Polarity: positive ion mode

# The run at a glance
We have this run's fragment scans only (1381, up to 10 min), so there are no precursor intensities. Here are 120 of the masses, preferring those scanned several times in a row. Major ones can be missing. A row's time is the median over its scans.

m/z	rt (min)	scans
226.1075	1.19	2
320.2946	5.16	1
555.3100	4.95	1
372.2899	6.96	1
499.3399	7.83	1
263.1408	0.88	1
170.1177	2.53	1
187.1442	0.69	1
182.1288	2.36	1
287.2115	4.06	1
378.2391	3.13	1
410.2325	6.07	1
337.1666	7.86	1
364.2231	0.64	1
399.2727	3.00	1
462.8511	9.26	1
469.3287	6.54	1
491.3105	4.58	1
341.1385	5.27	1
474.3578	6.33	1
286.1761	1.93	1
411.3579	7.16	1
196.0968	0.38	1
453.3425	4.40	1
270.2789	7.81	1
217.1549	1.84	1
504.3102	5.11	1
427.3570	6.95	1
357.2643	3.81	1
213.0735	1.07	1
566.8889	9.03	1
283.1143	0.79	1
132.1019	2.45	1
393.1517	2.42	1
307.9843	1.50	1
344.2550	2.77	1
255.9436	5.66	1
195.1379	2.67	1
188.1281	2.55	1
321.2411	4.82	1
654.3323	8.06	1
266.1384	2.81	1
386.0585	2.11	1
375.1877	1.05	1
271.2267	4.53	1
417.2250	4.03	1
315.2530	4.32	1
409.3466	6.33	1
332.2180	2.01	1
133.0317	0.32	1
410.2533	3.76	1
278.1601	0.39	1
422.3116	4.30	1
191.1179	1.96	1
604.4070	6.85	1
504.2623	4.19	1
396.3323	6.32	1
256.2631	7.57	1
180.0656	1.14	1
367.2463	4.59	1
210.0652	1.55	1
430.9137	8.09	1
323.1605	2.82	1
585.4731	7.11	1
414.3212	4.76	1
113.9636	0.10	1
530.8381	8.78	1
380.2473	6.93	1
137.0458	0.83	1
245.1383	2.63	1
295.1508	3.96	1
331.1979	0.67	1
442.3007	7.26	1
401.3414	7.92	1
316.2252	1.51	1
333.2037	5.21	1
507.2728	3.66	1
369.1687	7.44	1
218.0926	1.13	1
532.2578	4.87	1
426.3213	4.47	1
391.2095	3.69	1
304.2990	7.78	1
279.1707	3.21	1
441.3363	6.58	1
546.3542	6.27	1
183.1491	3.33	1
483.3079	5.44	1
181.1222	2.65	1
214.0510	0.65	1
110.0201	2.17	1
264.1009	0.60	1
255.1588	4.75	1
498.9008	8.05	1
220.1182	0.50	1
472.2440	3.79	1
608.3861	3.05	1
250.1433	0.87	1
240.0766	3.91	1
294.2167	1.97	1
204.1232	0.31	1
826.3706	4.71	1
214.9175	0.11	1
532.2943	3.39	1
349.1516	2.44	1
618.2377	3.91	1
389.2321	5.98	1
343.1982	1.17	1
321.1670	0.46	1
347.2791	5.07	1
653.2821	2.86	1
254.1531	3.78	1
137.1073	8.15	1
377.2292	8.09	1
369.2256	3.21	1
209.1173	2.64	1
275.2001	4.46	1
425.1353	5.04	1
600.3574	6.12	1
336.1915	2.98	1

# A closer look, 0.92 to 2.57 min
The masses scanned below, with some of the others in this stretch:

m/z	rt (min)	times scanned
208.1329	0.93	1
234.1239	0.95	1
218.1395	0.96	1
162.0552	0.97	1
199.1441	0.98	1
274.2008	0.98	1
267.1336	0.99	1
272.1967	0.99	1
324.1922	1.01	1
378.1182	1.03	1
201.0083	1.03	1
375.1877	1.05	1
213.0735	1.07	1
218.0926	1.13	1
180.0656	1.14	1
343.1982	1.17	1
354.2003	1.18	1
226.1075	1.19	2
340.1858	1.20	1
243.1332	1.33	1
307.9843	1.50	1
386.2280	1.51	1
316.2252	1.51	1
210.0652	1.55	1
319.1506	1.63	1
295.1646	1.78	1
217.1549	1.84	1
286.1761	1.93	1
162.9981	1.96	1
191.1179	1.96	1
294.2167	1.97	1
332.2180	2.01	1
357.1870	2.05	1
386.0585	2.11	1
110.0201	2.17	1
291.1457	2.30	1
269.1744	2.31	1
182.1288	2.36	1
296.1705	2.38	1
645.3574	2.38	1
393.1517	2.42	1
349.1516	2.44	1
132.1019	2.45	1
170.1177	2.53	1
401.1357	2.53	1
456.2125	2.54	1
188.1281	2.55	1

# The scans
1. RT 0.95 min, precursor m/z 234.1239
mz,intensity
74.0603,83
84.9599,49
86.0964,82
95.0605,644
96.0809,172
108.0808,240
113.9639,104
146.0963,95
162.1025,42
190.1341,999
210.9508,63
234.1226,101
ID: Ion formula probably C12H16N3O2+.
Peaks:
74.0603 = C3H8NO+
86.0964 = C5H12N+
95.0605 = C5H7N2+
96.0809 = C6H10N+
108.0808 = C7H10N+
146.0963 = C10H12N+
162.1025 = C9H12N3+
190.1341 = C11H16N3+
234.1226 = C12H16N3O2+ precursor
Candidates for C12H15N3O2 [M+H]+, with the chance of each:
Cc1ccc(C)n1C(Cc1cnc[nH]1)C(=O)O: 0.41
Cc1cc(C(=O)O)c(C)n1CCc1cnc[nH]1: 0.09
none of these: 0.50

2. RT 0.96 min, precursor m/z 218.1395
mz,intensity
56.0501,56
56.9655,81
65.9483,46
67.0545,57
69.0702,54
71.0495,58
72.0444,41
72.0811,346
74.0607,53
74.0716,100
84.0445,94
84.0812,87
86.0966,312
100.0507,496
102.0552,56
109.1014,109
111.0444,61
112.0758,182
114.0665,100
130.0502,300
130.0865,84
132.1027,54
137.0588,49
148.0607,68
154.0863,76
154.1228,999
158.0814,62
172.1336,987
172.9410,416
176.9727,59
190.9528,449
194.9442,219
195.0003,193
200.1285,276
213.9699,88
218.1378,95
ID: Ion formula probably C10H20NO4+. Class: Carboxylic acids and derivatives.
Peaks:
56.0501 = C3H6N+
67.0545 = C5H7+
69.0702 = C5H9+
71.0495 = C4H7O+
72.0444 = C3H6NO+
72.0811 = C4H10N+
74.0607 = C3H8NO+
84.0445 = C4H6NO+
84.0812 = C5H10N+
86.0966 = C5H12N+
109.1014 = C8H13+
111.0444 = C6H7O2+
112.0758 = C6H10NO+
130.0502 = C5H8NO3+
130.0865 = C6H12NO2+
132.1027 = C6H14NO2+
148.0607 = C5H10NO4+
154.0863 = C8H12NO2+
154.1228 = C9H16NO+
158.0814 = C7H12NO3+
172.1336 = C9H18NO2+
200.1285 = C10H18NO3+
218.1378 = C10H20NO4+ precursor

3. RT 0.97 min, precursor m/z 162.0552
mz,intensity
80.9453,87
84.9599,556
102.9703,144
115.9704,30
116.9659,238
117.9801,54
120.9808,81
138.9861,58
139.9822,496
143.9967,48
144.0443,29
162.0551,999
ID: Probably not a sample metabolite as such: magnesium adduct ion, MgC3H12N3OS+.

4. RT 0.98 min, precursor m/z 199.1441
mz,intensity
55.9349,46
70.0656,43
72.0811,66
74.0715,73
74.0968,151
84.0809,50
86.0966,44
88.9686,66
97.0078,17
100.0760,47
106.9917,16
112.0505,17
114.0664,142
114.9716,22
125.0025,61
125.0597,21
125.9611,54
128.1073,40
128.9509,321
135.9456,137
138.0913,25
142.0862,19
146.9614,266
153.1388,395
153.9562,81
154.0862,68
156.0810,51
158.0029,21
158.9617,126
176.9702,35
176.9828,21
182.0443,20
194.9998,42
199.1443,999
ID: Ion formula probably C10H19N2O2+. Another ion of the same compound would help confirm this.

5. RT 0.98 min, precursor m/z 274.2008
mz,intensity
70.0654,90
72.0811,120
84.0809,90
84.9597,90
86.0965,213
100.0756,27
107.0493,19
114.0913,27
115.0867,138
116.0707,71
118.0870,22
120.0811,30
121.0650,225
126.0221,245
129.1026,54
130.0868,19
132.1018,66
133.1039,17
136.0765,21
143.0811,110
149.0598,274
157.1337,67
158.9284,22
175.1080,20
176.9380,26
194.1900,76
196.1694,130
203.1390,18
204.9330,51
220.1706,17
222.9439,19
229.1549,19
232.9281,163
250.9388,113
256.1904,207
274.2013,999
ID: Ion formula probably C14H28NO4+. A better scan would help confirm this.
Peaks:
70.0654 = C4H8N+
72.0811 = C4H10N+
84.0809 = C5H10N+
86.0965 = C5H12N+
100.0756 = C5H10NO+
107.0493 = C7H7O+
114.0913 = C6H12NO+
116.0707 = C5H10NO2+
118.0870 = C5H12NO2+
120.0811 = C8H10N+
121.0650 = C8H9O+
130.0868 = C6H12NO2+
132.1018 = C6H14NO2+
136.0765 = C8H10NO+
149.0598 = C9H9O2+
194.1900 = C13H24N+
196.1694 = C12H22NO+
220.1706 = C14H22NO+
256.1904 = C14H26NO3+
274.2013 = C14H28NO4+ precursor

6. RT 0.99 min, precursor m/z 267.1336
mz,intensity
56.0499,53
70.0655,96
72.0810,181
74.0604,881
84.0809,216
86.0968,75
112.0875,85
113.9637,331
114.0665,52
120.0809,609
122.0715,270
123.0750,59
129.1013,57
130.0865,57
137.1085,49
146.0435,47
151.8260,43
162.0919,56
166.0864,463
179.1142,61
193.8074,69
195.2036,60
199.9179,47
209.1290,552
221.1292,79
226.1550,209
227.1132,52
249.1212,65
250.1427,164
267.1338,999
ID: [M+H]+ of C13H18N2O4; a weak lead is H-Thr-Phe-OH, CC(O)C(N)C(=O)NC(Cc1ccccc1)C(=O)O or something close to it.
Peaks:
56.0499 = C3H6N+
70.0655 = C4H8N+
72.0810 = C4H10N+
74.0604 = C3H8NO+
84.0809 = C5H10N+
86.0968 = C5H12N+
120.0809 = C8H10N+
130.0865 = C6H12NO2+
162.0919 = C10H12NO+
166.0864 = C9H12NO2+
209.1290 = C11H17N2O2+
221.1292 = C12H17N2O2+
267.1338 = C13H19N2O4+ precursor

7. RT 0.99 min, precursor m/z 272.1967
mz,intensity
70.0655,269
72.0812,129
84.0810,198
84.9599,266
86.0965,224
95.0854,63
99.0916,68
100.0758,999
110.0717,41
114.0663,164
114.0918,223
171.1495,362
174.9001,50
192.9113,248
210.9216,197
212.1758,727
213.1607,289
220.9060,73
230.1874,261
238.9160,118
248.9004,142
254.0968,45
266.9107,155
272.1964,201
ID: Tentatively N-[4-[3-acetamidopropyl(acetyl)amino]butyl]acetamide, CC(=O)NCCCCN(CCCNC(C)=O)C(C)=O (C13H25N3O3, [M+H]+).
Peaks:
70.0655 = C4H8N+
72.0812 = C4H10N+
84.0810 = C5H10N+
86.0965 = C5H12N+
95.0854 = C7H11+
99.0916 = C5H11N2+
100.0758 = C5H10NO+
110.0717 = C5H8N3+
114.0663 = C4H8N3O+
114.0918 = C6H12NO+
171.1495 = C9H19N2O+
212.1758 = C11H22N3O+
213.1607 = C11H21N2O2+
230.1874 = C11H24N3O2+
272.1964 = C13H26N3O3+ precursor
Candidates for C13H25N3O3 [M+H]+, with the chance of each:
N-[4-[3-acetamidopropyl(acetyl)amino]butyl]acetamide, CC(=O)NCCCCN(CCCNC(C)=O)C(C)=O: 0.55
none of these: 0.45

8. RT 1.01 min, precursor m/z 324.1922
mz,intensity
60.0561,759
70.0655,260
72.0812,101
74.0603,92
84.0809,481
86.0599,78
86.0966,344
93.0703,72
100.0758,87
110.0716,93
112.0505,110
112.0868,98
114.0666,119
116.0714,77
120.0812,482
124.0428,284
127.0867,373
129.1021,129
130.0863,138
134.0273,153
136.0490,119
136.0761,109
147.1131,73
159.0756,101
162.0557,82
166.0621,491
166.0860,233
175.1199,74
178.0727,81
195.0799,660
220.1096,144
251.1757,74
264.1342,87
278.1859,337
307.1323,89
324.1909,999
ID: C16H26N3O4+; most likely C16H25N3O4 as [M+H]+. No structure assigned. A better scan would help confirm this.
Peaks:
70.0655 = C4H8N+
72.0812 = C4H10N+
74.0603 = C3H8NO+
84.0809 = C5H10N+
86.0599 = C4H8NO+
86.0966 = C5H12N+
93.0703 = C7H9+
100.0758 = C5H10NO+
110.0716 = C5H8N3+
112.0505 = C4H6N3O+
112.0868 = C5H10N3+
114.0666 = C4H8N3O+
116.0714 = C5H10NO2+
120.0812 = C8H10N+
127.0867 = C6H11N2O+
129.1021 = C6H13N2O+
130.0863 = C6H12NO2+
136.0761 = C8H10NO+
147.1131 = C6H15N2O2+
159.0756 = C6H11N2O3+
162.0557 = C9H8NO2+
166.0621 = C7H8N3O2+
166.0860 = C9H12NO2+
195.0799 = C14H11O+
220.1096 = C13H16O3+•
251.1757 = C14H23N2O2+
264.1342 = C13H18N3O3+
278.1859 = C15H24N3O2+
324.1909 = C16H26N3O4+ precursor

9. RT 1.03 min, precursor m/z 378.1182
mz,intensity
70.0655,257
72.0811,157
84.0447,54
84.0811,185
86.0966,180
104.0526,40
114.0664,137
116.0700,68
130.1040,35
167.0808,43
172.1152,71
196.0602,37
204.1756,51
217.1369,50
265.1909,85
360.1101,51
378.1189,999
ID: Fragments with one fitting formula: 116.0700 C5H10NO2+, 86.0966 C5H12N+, 84.0811 C5H10N+, 84.0447 C4H6NO+, 72.0811 C4H10N+, 70.0655 C4H8N+.

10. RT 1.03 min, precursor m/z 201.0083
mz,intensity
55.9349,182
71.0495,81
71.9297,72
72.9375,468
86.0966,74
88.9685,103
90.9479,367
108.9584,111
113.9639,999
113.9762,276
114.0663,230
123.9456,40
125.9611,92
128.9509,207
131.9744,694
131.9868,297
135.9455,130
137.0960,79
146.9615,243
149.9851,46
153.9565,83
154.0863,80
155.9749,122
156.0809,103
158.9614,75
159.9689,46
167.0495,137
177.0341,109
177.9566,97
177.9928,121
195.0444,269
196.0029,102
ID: Likely inorganic or metal-containing ion.

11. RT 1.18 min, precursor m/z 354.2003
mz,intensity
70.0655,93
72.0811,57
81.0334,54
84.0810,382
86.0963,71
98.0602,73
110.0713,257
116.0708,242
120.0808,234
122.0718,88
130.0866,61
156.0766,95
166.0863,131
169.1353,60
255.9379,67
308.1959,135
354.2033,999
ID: Ion formula probably C17H28N3O5+. A better scan would help confirm this.
Peaks:
70.0655 = C4H8N+
72.0811 = C4H10N+
81.0334 = C5H5O+
84.0810 = C5H10N+
86.0963 = C5H12N+
98.0602 = C5H8NO+
110.0713 = C5H8N3+
116.0708 = C5H10NO2+
120.0808 = C8H10N+
122.0718 = C6H8N3+
130.0866 = C6H12NO2+
156.0766 = C6H10N3O2+
166.0863 = C9H12NO2+
308.1959 = C16H26N3O3+
354.2033 = C17H28N3O5+ precursor

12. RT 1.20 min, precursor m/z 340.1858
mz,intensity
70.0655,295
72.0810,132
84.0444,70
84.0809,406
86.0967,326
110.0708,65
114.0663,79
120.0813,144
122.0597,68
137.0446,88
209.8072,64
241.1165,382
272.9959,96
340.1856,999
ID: Ion formula probably C14H27N3NaO5+. Another ion of the same compound would help confirm this.
Peaks:
70.0655 = C4H8N+
72.0810 = C4H10N+
84.0444 = C4H6NO+
84.0809 = C5H10N+
86.0967 = C5H12N+
110.0708 = C5H8N3+
114.0663 = C4H8N3O+
120.0813 = C8H10N+
122.0597 = C7H8NO+
137.0446 = C4H9O5+
241.1165 = C9H18N2NaO4+
340.1856 = C14H27N3NaO5+ precursor

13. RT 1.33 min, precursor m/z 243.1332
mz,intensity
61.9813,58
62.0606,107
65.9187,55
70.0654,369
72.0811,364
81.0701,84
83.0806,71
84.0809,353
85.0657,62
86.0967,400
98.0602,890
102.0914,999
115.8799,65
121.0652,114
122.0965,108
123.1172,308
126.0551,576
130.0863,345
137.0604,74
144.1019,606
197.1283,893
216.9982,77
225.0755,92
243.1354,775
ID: C11H19N2O4+ fits the precursor's mass; [M+H]+ of C11H18N2O4. Structure not assigned.
Peaks:
62.0606 = C2H8NO+
70.0654 = C4H8N+
72.0811 = C4H10N+
81.0701 = C6H9+
84.0809 = C5H10N+
85.0657 = C5H9O+
86.0967 = C5H12N+
98.0602 = C5H8NO+
102.0914 = C5H12NO+
121.0652 = C8H9O+
122.0965 = C8H12N+
123.1172 = C9H15+
126.0551 = C6H8NO2+
130.0863 = C6H12NO2+
137.0604 = C8H9O2+
144.1019 = C7H14NO2+
197.1283 = C10H17N2O2+
243.1354 = C11H19N2O4+ precursor

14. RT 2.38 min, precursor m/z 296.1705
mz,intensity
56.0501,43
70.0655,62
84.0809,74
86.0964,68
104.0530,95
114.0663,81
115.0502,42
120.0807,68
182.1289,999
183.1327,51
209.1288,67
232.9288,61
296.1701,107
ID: Fragments with one fitting formula: 86.0964 C5H12N+, 84.0809 C5H10N+, 70.0655 C4H8N+.

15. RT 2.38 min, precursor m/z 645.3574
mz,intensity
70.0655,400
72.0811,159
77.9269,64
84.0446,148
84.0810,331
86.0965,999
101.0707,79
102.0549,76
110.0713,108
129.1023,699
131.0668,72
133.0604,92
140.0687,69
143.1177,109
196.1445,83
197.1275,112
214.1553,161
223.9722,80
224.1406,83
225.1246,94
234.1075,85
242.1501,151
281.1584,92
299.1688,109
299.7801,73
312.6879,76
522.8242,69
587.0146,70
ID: Fragments with one fitting formula: 129.1023 C6H13N2O+, 110.0713 C5H8N3+, 102.0549 C4H8NO2+, 101.0707 C4H9N2O+, 86.0965 C5H12N+, 84.0810 C5H10N+, 84.0446 C4H6NO+, 72.0811 C4H10N+, 70.0655 C4H8N+.

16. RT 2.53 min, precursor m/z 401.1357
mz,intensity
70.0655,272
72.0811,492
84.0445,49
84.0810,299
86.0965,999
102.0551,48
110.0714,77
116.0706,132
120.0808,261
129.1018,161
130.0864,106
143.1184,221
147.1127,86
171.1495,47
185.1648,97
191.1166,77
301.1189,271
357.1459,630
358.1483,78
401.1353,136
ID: Formula candidates: C20H21N2O7+ 0.11. Precursor loses CO2 to 357.1459. Fragments with one fitting formula: 147.1127 C6H15N2O2+, 143.1184 C7H15N2O+, 130.0864 C6H12NO2+, 120.0808 C8H10N+, 116.0706 C5H10NO2+, 110.0714 C5H8N3+, 86.0965 C5H12N+, 84.0810 C5H10N+, 72.0811 C4H10N+, 70.0655 C4H8N+.

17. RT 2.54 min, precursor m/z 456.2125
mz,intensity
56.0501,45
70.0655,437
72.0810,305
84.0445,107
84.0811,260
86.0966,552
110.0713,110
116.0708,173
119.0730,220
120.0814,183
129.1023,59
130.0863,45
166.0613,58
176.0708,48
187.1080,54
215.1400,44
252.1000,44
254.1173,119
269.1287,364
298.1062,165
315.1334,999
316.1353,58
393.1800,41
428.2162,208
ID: [M+H]+ of C24H29N3O6; a weak lead is Renieramide, CC(C)CC1NC(=O)C(N)Cc2ccc(O)c(c2)Oc2ccc(cc2)CC(C(=O)O)NC1=O or something close to it.
Peaks:
56.0501 = C3H6N+
70.0655 = C4H8N+
72.0810 = C4H10N+
84.0445 = C4H6NO+
84.0811 = C5H10N+
86.0966 = C5H12N+
110.0713 = C5H8N3+
116.0708 = C5H10NO2+
119.0730 = C8H9N+•
120.0814 = C8H10N+
129.1023 = C6H13N2O+
130.0863 = C6H12NO2+
166.0613 = C7H8N3O2+
176.0708 = C10H10NO2+
187.1080 = C8H15N2O3+
215.1400 = C10H19N2O3+
254.1173 = C16H16NO2+
269.1287 = C16H17N2O2+
298.1062 = C17H16NO4+
315.1334 = C17H19N2O4+
393.1800 = C23H25N2O4+
428.2162 = C23H30N3O5+
Candidates for C24H29N3O6 [M+H]+, with the chance of each:
Renieramide, CC(C)CC1NC(=O)C(N)Cc2ccc(O)c(c2)Oc2ccc(cc2)CC(C(=O)O)NC1=O: 0.41
CCC(C)C1NC(=O)C(N)Cc2ccc(O)c(c2)Oc2ccc(cc2)CC(C(=O)O)NC1=O (in silico): 0.03
none of these: 0.56

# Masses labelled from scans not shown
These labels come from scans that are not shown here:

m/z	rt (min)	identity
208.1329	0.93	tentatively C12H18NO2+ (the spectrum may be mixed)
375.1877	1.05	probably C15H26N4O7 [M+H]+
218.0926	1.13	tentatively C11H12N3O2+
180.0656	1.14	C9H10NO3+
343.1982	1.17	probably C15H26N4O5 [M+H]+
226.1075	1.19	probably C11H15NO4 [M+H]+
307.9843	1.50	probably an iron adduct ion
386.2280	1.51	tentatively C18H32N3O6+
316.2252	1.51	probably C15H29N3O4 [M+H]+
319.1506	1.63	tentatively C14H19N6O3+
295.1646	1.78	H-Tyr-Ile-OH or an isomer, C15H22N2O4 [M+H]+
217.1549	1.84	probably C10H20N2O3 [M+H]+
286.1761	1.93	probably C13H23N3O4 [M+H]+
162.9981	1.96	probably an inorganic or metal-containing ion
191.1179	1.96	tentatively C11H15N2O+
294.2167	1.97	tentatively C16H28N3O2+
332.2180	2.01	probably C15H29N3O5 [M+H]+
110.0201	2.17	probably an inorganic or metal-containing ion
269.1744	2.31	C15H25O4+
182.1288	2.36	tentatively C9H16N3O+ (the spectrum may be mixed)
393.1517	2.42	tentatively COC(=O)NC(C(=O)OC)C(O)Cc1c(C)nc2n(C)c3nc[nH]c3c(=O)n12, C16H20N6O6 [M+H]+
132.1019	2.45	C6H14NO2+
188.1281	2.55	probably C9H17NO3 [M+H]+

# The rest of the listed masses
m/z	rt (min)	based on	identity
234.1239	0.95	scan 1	tentatively C12H16N3O2+
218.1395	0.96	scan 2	tentatively C10H20NO4+
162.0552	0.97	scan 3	probably a magnesium adduct ion
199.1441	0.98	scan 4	tentatively C10H19N2O2+
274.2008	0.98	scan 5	tentatively C14H28NO4+
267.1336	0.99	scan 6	tentatively H-Thr-Phe-OH or an isomer, C13H18N2O4 [M+H]+
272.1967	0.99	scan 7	tentatively N-[4-[3-acetamidopropyl(acetyl)amino]butyl]acetamide, C13H25N3O3 [M+H]+
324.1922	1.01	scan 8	probably C16H25N3O4 [M+H]+
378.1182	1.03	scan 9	unknown
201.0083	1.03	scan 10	probably an inorganic or metal-containing ion
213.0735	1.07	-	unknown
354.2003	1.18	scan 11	tentatively C17H28N3O5+
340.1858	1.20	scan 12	tentatively C14H27N3NaO5+
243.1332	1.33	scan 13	probably C11H18N2O4 [M+H]+
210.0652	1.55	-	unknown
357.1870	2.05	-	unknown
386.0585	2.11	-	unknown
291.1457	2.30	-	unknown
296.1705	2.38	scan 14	unknown
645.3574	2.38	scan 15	unknown
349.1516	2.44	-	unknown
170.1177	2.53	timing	probably [M+H-H2O]+ of the molecule that gives 188.1281 (C9H17NO3)
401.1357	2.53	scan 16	unknown
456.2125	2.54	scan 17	tentatively Renieramide or an isomer, C24H29N3O6 [M+H]+

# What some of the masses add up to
- At 2.55 min, 2 masses probably come from one molecule, C9H17NO3: 188.1281 [M+H]+ and 170.1177 [M+H-H2O]+.